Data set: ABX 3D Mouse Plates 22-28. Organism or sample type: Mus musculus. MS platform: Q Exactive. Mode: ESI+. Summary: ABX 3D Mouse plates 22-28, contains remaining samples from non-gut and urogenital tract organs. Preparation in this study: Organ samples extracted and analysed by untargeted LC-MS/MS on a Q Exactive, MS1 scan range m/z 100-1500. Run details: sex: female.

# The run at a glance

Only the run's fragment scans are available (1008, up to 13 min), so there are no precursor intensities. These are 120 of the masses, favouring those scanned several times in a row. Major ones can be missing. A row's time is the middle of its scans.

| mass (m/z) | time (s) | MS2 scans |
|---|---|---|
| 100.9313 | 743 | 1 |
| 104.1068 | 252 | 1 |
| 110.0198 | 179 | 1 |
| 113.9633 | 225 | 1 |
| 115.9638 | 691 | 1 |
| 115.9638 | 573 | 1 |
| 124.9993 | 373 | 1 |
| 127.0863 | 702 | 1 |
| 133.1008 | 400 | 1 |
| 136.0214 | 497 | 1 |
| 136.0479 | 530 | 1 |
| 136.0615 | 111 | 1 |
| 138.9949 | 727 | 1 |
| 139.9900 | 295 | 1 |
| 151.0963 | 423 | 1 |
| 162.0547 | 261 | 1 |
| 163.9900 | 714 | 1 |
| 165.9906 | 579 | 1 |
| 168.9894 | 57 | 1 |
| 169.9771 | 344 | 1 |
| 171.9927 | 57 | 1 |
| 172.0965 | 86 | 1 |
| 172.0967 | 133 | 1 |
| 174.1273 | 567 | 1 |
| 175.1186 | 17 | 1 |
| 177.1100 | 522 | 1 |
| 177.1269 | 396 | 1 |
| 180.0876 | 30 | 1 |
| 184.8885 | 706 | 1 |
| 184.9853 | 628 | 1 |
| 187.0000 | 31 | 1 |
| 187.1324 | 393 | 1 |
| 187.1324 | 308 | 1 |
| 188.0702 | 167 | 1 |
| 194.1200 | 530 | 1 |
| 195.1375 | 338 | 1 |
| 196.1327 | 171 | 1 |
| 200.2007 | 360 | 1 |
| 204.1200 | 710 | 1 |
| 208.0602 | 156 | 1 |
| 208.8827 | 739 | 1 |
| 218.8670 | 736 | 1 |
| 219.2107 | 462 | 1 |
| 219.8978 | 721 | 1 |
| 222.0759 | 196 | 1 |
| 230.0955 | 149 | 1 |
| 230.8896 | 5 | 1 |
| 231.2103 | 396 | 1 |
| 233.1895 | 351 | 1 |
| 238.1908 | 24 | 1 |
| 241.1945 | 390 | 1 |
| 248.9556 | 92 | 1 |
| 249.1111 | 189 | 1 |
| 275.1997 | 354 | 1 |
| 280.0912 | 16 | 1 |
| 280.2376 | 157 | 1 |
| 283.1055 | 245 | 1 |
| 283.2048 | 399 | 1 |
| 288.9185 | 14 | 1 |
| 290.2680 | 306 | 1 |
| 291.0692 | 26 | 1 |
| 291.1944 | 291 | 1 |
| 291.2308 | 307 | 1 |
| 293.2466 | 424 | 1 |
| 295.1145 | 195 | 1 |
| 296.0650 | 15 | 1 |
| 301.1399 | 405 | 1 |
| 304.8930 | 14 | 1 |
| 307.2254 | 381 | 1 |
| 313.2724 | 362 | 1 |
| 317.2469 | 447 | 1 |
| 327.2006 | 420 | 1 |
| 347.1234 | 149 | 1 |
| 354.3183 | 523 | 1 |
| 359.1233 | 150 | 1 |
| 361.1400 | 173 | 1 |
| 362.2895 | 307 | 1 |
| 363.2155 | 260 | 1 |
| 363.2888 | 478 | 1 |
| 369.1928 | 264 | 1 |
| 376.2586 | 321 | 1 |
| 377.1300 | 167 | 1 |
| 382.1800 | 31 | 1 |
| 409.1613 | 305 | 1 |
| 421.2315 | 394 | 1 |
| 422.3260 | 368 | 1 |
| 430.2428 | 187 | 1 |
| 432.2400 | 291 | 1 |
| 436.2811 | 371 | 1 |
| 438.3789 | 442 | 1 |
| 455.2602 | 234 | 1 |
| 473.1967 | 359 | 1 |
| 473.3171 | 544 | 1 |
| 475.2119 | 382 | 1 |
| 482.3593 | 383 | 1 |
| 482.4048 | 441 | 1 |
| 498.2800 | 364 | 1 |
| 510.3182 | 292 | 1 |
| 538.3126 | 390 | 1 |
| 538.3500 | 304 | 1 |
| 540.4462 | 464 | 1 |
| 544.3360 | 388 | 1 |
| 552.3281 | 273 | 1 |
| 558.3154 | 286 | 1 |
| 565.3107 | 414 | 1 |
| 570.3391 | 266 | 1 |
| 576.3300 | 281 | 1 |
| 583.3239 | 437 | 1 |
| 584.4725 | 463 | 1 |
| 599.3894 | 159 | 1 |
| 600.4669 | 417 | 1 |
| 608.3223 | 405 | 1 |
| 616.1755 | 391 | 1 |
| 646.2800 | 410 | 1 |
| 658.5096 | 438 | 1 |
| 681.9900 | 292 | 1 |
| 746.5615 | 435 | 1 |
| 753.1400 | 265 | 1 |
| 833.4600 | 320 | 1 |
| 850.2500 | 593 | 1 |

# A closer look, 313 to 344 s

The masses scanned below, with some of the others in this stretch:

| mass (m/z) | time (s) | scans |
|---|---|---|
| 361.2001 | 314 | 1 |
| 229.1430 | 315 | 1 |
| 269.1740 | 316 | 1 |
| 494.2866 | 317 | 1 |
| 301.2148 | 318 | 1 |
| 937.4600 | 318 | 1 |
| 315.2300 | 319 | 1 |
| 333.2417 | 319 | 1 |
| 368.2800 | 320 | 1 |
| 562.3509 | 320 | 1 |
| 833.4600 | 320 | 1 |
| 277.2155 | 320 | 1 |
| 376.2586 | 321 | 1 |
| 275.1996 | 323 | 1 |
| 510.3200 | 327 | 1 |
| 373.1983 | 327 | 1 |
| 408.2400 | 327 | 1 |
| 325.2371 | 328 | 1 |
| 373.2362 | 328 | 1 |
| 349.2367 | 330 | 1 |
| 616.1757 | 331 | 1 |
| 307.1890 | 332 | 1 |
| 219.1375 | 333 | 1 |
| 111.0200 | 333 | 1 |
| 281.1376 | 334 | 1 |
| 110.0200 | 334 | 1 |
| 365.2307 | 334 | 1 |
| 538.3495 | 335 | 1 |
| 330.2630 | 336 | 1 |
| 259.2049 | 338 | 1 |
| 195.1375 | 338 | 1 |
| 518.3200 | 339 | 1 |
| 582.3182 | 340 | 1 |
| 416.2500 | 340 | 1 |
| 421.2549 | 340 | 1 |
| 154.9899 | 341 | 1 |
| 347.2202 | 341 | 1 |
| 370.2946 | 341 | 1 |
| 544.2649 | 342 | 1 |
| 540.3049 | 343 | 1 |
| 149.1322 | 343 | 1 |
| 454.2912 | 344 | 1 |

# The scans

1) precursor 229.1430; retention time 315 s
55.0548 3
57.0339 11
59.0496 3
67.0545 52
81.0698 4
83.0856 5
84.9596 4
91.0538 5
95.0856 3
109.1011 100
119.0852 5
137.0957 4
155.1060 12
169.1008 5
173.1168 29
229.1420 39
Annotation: Likely formula C12H20O4 ([M+H]+, ion C12H21O4+).
Peaks: m/z 229.1420 C12H21O4+ (precursor); m/z 173.1168 C9H17O3+ (C3H4O lost); m/z 155.1060 C9H15O2+ (C3H6O2 lost); m/z 137.0957 C9H13O+ (C3H8O3 lost); m/z 119.0852 C9H11+; m/z 109.1011 C8H13+; m/z 91.0538 C7H7+; m/z 83.0856 C6H11+; m/z 67.0545 C5H7+; m/z 57.0339 C3H5O+

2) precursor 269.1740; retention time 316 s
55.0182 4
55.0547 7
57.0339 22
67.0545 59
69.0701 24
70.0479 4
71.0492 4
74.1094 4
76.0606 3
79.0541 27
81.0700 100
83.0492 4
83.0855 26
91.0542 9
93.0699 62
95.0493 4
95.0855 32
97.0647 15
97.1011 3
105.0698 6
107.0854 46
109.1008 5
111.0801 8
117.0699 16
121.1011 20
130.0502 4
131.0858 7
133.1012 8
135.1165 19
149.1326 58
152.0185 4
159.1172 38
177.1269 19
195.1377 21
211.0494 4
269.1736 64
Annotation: Ion formula C15H25O4+; adduct and structure open.
Peaks: m/z 269.1736 C15H25O4+ (precursor); m/z 195.1377 C12H19O2+ (C3H6O2 lost); m/z 177.1269 C12H17O+ (C3H8O3 lost); m/z 159.1172 C12H15+; m/z 149.1326 C11H17+; m/z 135.1165 C10H15+; m/z 133.1012 C10H13+; m/z 131.0858 C10H11+; m/z 121.1011 C9H13+; m/z 117.0699 C9H9+; m/z 111.0801 C7H11O+; m/z 109.1008 C8H13+; m/z 107.0854 C8H11+; m/z 105.0698 C8H9+; m/z 97.0647 C6H9O+; m/z 95.0855 C7H11+; m/z 95.0493 C6H7O+; m/z 93.0699 C7H9+; m/z 91.0542 C7H7+; m/z 83.0855 C6H11+; m/z 83.0492 C5H7O+; m/z 81.0700 C6H9+; m/z 79.0541 C6H7+; m/z 69.0701 C5H9+; m/z 67.0545 C5H7+; m/z 57.0339 C3H5O+; m/z 55.0547 C4H7+

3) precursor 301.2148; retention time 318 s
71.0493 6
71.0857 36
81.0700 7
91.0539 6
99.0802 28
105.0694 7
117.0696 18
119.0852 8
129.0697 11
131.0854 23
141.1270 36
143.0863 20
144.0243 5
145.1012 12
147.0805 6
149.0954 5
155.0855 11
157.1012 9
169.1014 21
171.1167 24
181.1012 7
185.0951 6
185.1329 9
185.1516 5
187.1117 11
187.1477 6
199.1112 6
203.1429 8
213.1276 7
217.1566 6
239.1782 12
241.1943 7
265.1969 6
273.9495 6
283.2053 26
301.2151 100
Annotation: Ion formula C20H29O2+; adduct and structure open.
Peaks: m/z 301.2151 C20H29O2+ (precursor); m/z 283.2053 C20H27O+ (H2O lost); m/z 241.1943 C18H25+ (C2H4O2 lost); m/z 239.1782 C18H23+ (C2H6O2 lost); m/z 213.1276 C15H17O+ (C5H12O lost); m/z 203.1429 C14H19O+ (C6H10O lost); m/z 199.1112 C14H15O+; m/z 187.1477 C14H19+; m/z 187.1117 C13H15O+; m/z 185.1329 C14H17+; m/z 185.0951 C13H13O+; m/z 171.1167 C13H15+; m/z 169.1014 C13H13+; m/z 157.1012 C12H13+; m/z 155.0855 C12H11+; m/z 149.0954 C10H13O+; m/z 147.0805 C10H11O+; m/z 145.1012 C11H13+; m/z 143.0863 C11H11+; m/z 141.1270 C9H17O+; m/z 131.0854 C10H11+; m/z 129.0697 C10H9+; m/z 119.0852 C9H11+; m/z 117.0696 C9H9+; m/z 105.0694 C8H9+; m/z 99.0802 C6H11O+; m/z 91.0539 C7H7+; m/z 81.0700 C6H9+; m/z 71.0857 C5H11+; m/z 71.0493 C4H7O+

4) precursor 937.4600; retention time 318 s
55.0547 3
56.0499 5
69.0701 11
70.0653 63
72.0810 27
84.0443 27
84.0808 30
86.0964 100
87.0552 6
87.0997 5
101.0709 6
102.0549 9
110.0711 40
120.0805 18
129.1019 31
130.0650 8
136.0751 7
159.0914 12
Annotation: By mass alone: 159.0914 C10H11N2+, 130.0650 C9H8N+, 129.1019 C6H13N2O+, 120.0805 C8H10N+, 110.0711 C5H8N3+, 102.0549 C4H8NO2+, 101.0709 C4H9N2O+, 87.0552 C3H7N2O+, 86.0964 C5H12N+, 84.0808 C5H10N+, 84.0443 C4H6NO+, 72.0810 C4H10N+, 70.0653 C4H8N+, 69.0701 C5H9+, 56.0499 C3H6N+. No confident formula. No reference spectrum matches.

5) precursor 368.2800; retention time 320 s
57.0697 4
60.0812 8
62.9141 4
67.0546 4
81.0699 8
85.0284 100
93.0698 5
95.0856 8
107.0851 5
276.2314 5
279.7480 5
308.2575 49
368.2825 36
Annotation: Ion formula C21H38NO4+; adduct and structure open.
Peaks: m/z 368.2825 C21H38NO4+ (precursor); m/z 308.2575 C19H34NO2+ (C2H4O2 lost); m/z 276.2314 C18H30NO+ (C3H8O3 lost); m/z 107.0851 C8H11+; m/z 95.0856 C7H11+; m/z 93.0698 C7H9+; m/z 85.0284 C4H5O2+; m/z 81.0699 C6H9+; m/z 60.0812 C3H10N+

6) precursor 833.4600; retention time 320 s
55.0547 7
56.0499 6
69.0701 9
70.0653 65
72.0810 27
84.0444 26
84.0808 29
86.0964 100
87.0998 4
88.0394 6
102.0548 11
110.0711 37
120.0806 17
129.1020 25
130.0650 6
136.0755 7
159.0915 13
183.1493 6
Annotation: By mass alone: 159.0915 C10H11N2+, 136.0755 C8H10NO+, 130.0650 C9H8N+, 129.1020 C6H13N2O+, 120.0806 C8H10N+, 110.0711 C5H8N3+, 102.0548 C4H8NO2+, 88.0394 C3H6NO2+, 86.0964 C5H12N+, 84.0808 C5H10N+, 84.0444 C4H6NO+, 72.0810 C4H10N+, 70.0653 C4H8N+, 69.0701 C5H9+, 56.0499 C3H6N+, 55.0547 C4H7+. No confident formula. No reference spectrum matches.

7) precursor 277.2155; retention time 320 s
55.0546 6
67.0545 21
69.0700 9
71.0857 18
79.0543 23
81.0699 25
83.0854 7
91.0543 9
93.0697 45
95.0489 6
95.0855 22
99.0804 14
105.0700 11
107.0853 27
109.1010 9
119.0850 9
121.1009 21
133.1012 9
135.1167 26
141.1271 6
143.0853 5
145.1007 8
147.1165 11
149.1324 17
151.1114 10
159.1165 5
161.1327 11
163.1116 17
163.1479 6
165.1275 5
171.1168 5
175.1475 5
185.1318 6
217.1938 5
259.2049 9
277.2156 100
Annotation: Ion formula C18H29O2+; adduct and structure open.
Peaks: m/z 277.2156 C18H29O2+ (precursor); m/z 259.2049 C18H27O+ (H2O lost); m/z 217.1938 C16H25+ (C2H4O2 lost); m/z 175.1475 C13H19+; m/z 165.1275 C11H17O+; m/z 163.1479 C12H19+; m/z 163.1116 C11H15O+; m/z 161.1327 C12H17+; m/z 159.1165 C12H15+; m/z 151.1114 C10H15O+; m/z 149.1324 C11H17+; m/z 147.1165 C11H15+; m/z 145.1007 C11H13+; m/z 143.0853 C11H11+; m/z 141.1271 C9H17O+; m/z 135.1167 C10H15+; m/z 133.1012 C10H13+; m/z 121.1009 C9H13+; m/z 119.0850 C9H11+; m/z 109.1010 C8H13+; m/z 107.0853 C8H11+; m/z 105.0700 C8H9+; m/z 99.0804 C6H11O+; m/z 95.0855 C7H11+; m/z 95.0489 C6H7O+; m/z 93.0697 C7H9+; m/z 91.0543 C7H7+; m/z 83.0854 C6H11+; m/z 81.0699 C6H9+; m/z 79.0543 C6H7+; m/z 71.0857 C5H11+; m/z 69.0700 C5H9+; m/z 67.0545 C5H7+; m/z 55.0546 C4H7+

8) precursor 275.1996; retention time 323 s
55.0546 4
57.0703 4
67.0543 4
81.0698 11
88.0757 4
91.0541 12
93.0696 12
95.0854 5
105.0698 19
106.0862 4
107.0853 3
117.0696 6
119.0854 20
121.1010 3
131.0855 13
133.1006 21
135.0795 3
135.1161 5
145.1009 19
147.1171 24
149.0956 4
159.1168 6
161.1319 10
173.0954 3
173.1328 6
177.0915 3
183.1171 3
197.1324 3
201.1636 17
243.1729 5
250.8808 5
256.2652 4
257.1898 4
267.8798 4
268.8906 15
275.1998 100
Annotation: Ion formula C18H27O2+; adduct and structure open. Likely class: Fatty Acyls.
Peaks: m/z 275.1998 C18H27O2+ (precursor); m/z 257.1898 C18H25O+ (H2O lost); m/z 243.1729 C17H23O+ (CH4O lost); m/z 201.1636 C15H21+ (C3H6O2 lost); m/z 197.1324 C15H17+; m/z 177.0915 C11H13O2+ (C7H14 lost); m/z 173.1328 C13H17+; m/z 173.0954 C12H13O+; m/z 161.1319 C12H17+; m/z 159.1168 C12H15+; m/z 149.0956 C10H13O+; m/z 147.1171 C11H15+; m/z 145.1009 C11H13+; m/z 135.1161 C10H15+; m/z 135.0795 C9H11O+; m/z 133.1006 C10H13+; m/z 131.0855 C10H11+; m/z 121.1010 C9H13+; m/z 119.0854 C9H11+; m/z 117.0696 C9H9+; m/z 107.0853 C8H11+; m/z 105.0698 C8H9+; m/z 95.0854 C7H11+; m/z 93.0696 C7H9+; m/z 91.0541 C7H7+; m/z 81.0698 C6H9+; m/z 67.0543 C5H7+; m/z 57.0703 C4H9+; m/z 55.0546 C4H7+

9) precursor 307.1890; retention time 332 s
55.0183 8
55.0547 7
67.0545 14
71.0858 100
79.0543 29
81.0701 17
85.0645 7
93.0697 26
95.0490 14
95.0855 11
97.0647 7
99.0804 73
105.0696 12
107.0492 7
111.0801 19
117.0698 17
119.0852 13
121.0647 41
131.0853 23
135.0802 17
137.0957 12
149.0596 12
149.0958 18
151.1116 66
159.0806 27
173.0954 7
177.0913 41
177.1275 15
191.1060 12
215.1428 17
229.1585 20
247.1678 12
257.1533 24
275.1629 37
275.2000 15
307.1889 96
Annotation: Ion formula probably C18H27O4+. This ion alone may not settle the call.
Peaks: m/z 307.1889 C18H27O4+ (precursor); m/z 275.1629 C17H23O3+ (CH4O lost); m/z 257.1533 C17H21O2+; m/z 229.1585 C16H21O+ (C2H6O3 lost); m/z 215.1428 C15H19O+ (C3H8O3 lost); m/z 191.1060 C12H15O2+; m/z 177.1275 C12H17O+; m/z 177.0913 C11H13O2+; m/z 173.0954 C12H13O+; m/z 159.0806 C11H11O+; m/z 151.1116 C10H15O+; m/z 149.0958 C10H13O+; m/z 149.0596 C9H9O2+; m/z 137.0957 C9H13O+; m/z 135.0802 C9H11O+; m/z 131.0853 C10H11+; m/z 121.0647 C8H9O+; m/z 119.0852 C9H11+; m/z 117.0698 C9H9+; m/z 111.0801 C7H11O+; m/z 107.0492 C7H7O+; m/z 105.0696 C8H9+; m/z 99.0804 C6H11O+; m/z 97.0647 C6H9O+; m/z 95.0855 C7H11+; m/z 95.0490 C6H7O+; m/z 93.0697 C7H9+; m/z 85.0645 C5H9O+; m/z 81.0701 C6H9+; m/z 79.0543 C6H7+; m/z 71.0858 C5H11+; m/z 67.0545 C5H7+; m/z 55.0547 C4H7+; m/z 55.0183 C3H3O+

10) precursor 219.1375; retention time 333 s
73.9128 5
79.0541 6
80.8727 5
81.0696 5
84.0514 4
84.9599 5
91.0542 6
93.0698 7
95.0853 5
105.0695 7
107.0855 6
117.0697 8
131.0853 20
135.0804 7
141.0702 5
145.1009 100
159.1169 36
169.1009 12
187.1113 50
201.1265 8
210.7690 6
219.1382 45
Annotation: Ion formula C14H19O2+; adduct and structure open.
Peaks: m/z 219.1382 C14H19O2+ (precursor); m/z 201.1265 C14H17O+ (H2O lost); m/z 187.1113 C13H15O+ (CH4O lost); m/z 169.1009 C13H13+; m/z 159.1169 C12H15+ (C2H4O2 lost); m/z 145.1009 C11H13+ (C3H6O2 lost); m/z 141.0702 C11H9+; m/z 135.0804 C9H11O+ (C5H8O lost); m/z 131.0853 C10H11+ (C4H8O2 lost); m/z 117.0697 C9H9+; m/z 107.0855 C8H11+; m/z 105.0695 C8H9+; m/z 95.0853 C7H11+; m/z 93.0698 C7H9+; m/z 91.0542 C7H7+; m/z 81.0696 C6H9+; m/z 79.0541 C6H7+

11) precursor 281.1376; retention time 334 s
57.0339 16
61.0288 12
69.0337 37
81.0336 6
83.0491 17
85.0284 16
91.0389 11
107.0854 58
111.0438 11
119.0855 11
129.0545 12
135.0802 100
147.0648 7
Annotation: Ion formula C15H21O5+; adduct and structure open.
Peaks: m/z 147.0648 C6H11O4+; m/z 135.0802 C9H11O+; m/z 129.0545 C6H9O3+; m/z 119.0855 C9H11+; m/z 111.0438 C6H7O2+; m/z 107.0854 C8H11+; m/z 91.0389 C3H7O3+; m/z 85.0284 C4H5O2+; m/z 83.0491 C5H7O+; m/z 81.0336 C5H5O+; m/z 69.0337 C4H5O+; m/z 61.0288 C2H5O2+; m/z 57.0339 C3H5O+
Possible structures for C15H22O6 [M+H-H2O]+ (probability): Cc1ccc(C2OC(CO)C(O)C(C(O)CO)O2)cc1C (27%); Cc1ccc(C2OCC(O)C(C(O)C(O)CO)O2)cc1C (9%); Cc1ccc(C2OCC(O)C(C(O)C(O)CO)O2)c(C)c1 (7%); other (57%)

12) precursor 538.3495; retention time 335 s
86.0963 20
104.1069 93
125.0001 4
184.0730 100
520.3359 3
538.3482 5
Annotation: Lipid LPC 18:1;O (C26H52NO8P, [M+H]+); chains and positions are not fixed.
Peaks: m/z 538.3482 C26H53NO8P+ (precursor); m/z 184.0730 C5H15NO4P+; m/z 125.0001 C2H6O4P+; m/z 104.1069 C5H14NO+; m/z 86.0963 C5H12N+

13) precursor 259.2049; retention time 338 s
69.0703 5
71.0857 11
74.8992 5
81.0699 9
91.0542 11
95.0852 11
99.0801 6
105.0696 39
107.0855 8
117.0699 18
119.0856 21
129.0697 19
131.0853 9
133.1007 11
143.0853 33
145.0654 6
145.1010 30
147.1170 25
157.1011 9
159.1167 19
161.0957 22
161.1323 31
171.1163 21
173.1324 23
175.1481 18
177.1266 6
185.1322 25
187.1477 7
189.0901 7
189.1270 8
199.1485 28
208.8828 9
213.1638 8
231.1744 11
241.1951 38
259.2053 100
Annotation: Ion formula C18H27O+; adduct and structure open.
Peaks: m/z 259.2053 C18H27O+ (precursor); m/z 241.1951 C18H25+ (H2O lost); m/z 231.1744 C16H23O+ (C2H4 lost); m/z 213.1638 C16H21+ (C2H6O lost); m/z 199.1485 C15H19+ (C3H8O lost); m/z 189.1270 C13H17O+ (C5H10 lost); m/z 187.1477 C14H19+ (C4H8O lost); m/z 185.1322 C14H17+ (C4H10O lost); m/z 177.1266 C12H17O+ (C6H10 lost); m/z 175.1481 C13H19+ (C5H8O lost); m/z 173.1324 C13H17+ (C5H10O lost); m/z 171.1163 C13H15+ (C5H12O lost); m/z 161.1323 C12H17+ (C6H10O lost); m/z 161.0957 C11H13O+ (C7H14 lost); m/z 159.1167 C12H15+; m/z 157.1011 C12H13+; m/z 147.1170 C11H15+; m/z 145.1010 C11H13+; m/z 145.0654 C10H9O+; m/z 143.0853 C11H11+; m/z 133.1007 C10H13+; m/z 131.0853 C10H11+; m/z 129.0697 C10H9+; m/z 119.0856 C9H11+; m/z 117.0699 C9H9+; m/z 107.0855 C8H11+; m/z 105.0696 C8H9+; m/z 99.0801 C6H11O+; m/z 95.0852 C7H11+; m/z 91.0542 C7H7+; m/z 81.0699 C6H9+; m/z 71.0857 C5H11+; m/z 69.0703 C5H9+

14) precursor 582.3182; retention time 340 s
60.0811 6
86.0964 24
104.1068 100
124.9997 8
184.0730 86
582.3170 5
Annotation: Ion formula probably C30H49NO8P+.
Peaks: m/z 582.3170 C30H49NO8P+ (precursor); m/z 184.0730 C5H15NO4P+; m/z 124.9997 C2H6O4P+; m/z 104.1068 C5H14NO+; m/z 86.0964 C5H12N+; m/z 60.0811 C3H10N+

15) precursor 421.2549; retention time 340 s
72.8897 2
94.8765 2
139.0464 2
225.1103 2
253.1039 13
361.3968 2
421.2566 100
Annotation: Ion formula probably C22H38NaO6+.
Peaks: m/z 421.2566 C22H38NaO6+ (precursor); m/z 253.1039 C11H18NaO5+; m/z 225.1103 C10H18NaO4+

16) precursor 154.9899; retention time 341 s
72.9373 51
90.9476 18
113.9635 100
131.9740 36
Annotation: Likely inorganic or metal-containing ion.

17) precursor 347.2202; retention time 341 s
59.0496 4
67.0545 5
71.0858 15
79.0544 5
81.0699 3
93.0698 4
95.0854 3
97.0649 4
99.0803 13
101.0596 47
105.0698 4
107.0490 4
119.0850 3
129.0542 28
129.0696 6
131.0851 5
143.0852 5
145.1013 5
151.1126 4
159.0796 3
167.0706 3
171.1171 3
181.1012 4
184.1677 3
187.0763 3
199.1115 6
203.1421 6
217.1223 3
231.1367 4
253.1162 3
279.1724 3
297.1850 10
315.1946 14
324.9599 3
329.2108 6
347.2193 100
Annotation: Ion formula C21H31O4+; adduct and structure open.
Peaks: m/z 347.2193 C21H31O4+ (precursor); m/z 329.2108 C21H29O3+ (H2O lost); m/z 315.1946 C20H27O3+ (CH4O lost); m/z 297.1850 C20H25O2+; m/z 231.1367 C15H19O2+; m/z 217.1223 C14H17O2+; m/z 203.1421 C14H19O+; m/z 199.1115 C14H15O+; m/z 181.1012 C14H13+; m/z 171.1171 C13H15+; m/z 167.0706 C9H11O3+; m/z 159.0796 C11H11O+; m/z 145.1013 C11H13+; m/z 143.0852 C11H11+; m/z 131.0851 C10H11+; m/z 129.0696 C10H9+; m/z 129.0542 C6H9O3+; m/z 119.0850 C9H11+; m/z 107.0490 C7H7O+; m/z 105.0698 C8H9+; m/z 101.0596 C5H9O2+; m/z 99.0803 C6H11O+; m/z 97.0649 C6H9O+; m/z 95.0854 C7H11+; m/z 93.0698 C7H9+; m/z 81.0699 C6H9+; m/z 79.0544 C6H7+; m/z 71.0858 C5H11+; m/z 67.0545 C5H7+; m/z 59.0496 C3H7O+

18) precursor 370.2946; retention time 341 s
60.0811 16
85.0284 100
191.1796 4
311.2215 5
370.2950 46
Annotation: Likely formula C21H40NO4 ([M]+, ion C21H40NO4+).
Peaks: m/z 370.2950 C21H40NO4+ (precursor); m/z 311.2215 C18H31O4+ (C3H9N lost); m/z 191.1796 C14H23+; m/z 85.0284 C4H5O2+; m/z 60.0811 C3H10N+

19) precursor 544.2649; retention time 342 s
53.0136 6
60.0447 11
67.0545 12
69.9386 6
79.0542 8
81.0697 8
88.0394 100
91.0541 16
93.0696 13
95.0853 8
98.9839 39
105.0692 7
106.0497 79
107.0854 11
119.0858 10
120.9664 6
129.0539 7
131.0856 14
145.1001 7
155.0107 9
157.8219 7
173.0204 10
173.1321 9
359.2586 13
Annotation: Tentatively the lipid LPS 20:5 (C26H42NO9P, [M+H]+).
Peaks: m/z 359.2586 C23H35O3+; m/z 173.1321 C13H17+; m/z 173.0204 C3H10O6P+; m/z 155.0107 C3H8O5P+; m/z 145.1001 C11H13+; m/z 131.0856 C10H11+; m/z 129.0539 C6H9O3+; m/z 119.0858 C9H11+; m/z 107.0854 C8H11+; m/z 106.0497 C3H8NO3+; m/z 105.0692 C8H9+; m/z 98.9839 H4O4P+; m/z 95.0853 C7H11+; m/z 93.0696 C7H9+; m/z 91.0541 C7H7+; m/z 88.0394 C3H6NO2+; m/z 81.0697 C6H9+; m/z 79.0542 C6H7+; m/z 67.0545 C5H7+; m/z 60.0447 C2H6NO+

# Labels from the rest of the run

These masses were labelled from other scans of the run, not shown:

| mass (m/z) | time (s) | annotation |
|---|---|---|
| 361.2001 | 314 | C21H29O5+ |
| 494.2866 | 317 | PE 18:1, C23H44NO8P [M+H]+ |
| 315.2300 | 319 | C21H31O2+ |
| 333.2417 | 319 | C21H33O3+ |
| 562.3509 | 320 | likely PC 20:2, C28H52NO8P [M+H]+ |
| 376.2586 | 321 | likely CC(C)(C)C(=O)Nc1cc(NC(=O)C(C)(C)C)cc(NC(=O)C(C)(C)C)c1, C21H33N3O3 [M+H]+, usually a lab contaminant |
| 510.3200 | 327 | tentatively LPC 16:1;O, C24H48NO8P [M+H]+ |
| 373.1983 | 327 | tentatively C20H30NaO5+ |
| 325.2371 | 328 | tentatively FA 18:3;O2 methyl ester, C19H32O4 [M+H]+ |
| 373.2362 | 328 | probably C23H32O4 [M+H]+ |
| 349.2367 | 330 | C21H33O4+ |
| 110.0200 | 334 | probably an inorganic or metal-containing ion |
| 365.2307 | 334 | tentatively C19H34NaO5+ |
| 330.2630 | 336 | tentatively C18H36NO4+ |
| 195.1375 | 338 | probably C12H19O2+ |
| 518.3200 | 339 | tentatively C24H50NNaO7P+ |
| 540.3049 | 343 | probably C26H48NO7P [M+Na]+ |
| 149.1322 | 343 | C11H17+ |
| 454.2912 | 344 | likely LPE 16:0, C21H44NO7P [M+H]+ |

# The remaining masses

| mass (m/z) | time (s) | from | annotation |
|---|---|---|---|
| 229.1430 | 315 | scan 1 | probably C12H20O4 [M+H]+ |
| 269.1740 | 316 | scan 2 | C15H25O4+ |
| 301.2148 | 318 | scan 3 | C20H29O2+ |
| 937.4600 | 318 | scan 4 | no label |
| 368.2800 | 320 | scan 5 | C21H38NO4+ |
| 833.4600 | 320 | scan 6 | no label |
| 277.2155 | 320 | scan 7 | C18H29O2+ |
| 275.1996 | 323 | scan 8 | C18H27O2+ |
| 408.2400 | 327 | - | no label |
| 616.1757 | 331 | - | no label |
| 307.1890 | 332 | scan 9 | tentatively C18H27O4+ |
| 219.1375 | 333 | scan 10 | C14H19O2+ |
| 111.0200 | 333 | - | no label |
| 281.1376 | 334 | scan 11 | C15H21O5+ |
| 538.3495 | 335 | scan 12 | LPC 18:1;O, C26H52NO8P [M+H]+ |
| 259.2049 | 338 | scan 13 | C18H27O+ |
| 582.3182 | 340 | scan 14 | tentatively C30H49NO8P+ |
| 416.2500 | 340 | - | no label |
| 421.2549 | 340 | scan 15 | tentatively C22H38NaO6+ |
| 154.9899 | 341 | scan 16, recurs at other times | probably an inorganic or metal-containing ion (perhaps background, or a peak's tail) |
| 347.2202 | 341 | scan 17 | C21H31O4+ |
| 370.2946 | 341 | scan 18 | probably C21H40NO4 [M]+ |
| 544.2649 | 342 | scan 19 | tentatively LPS 20:5, C26H42NO9P [M+H]+ |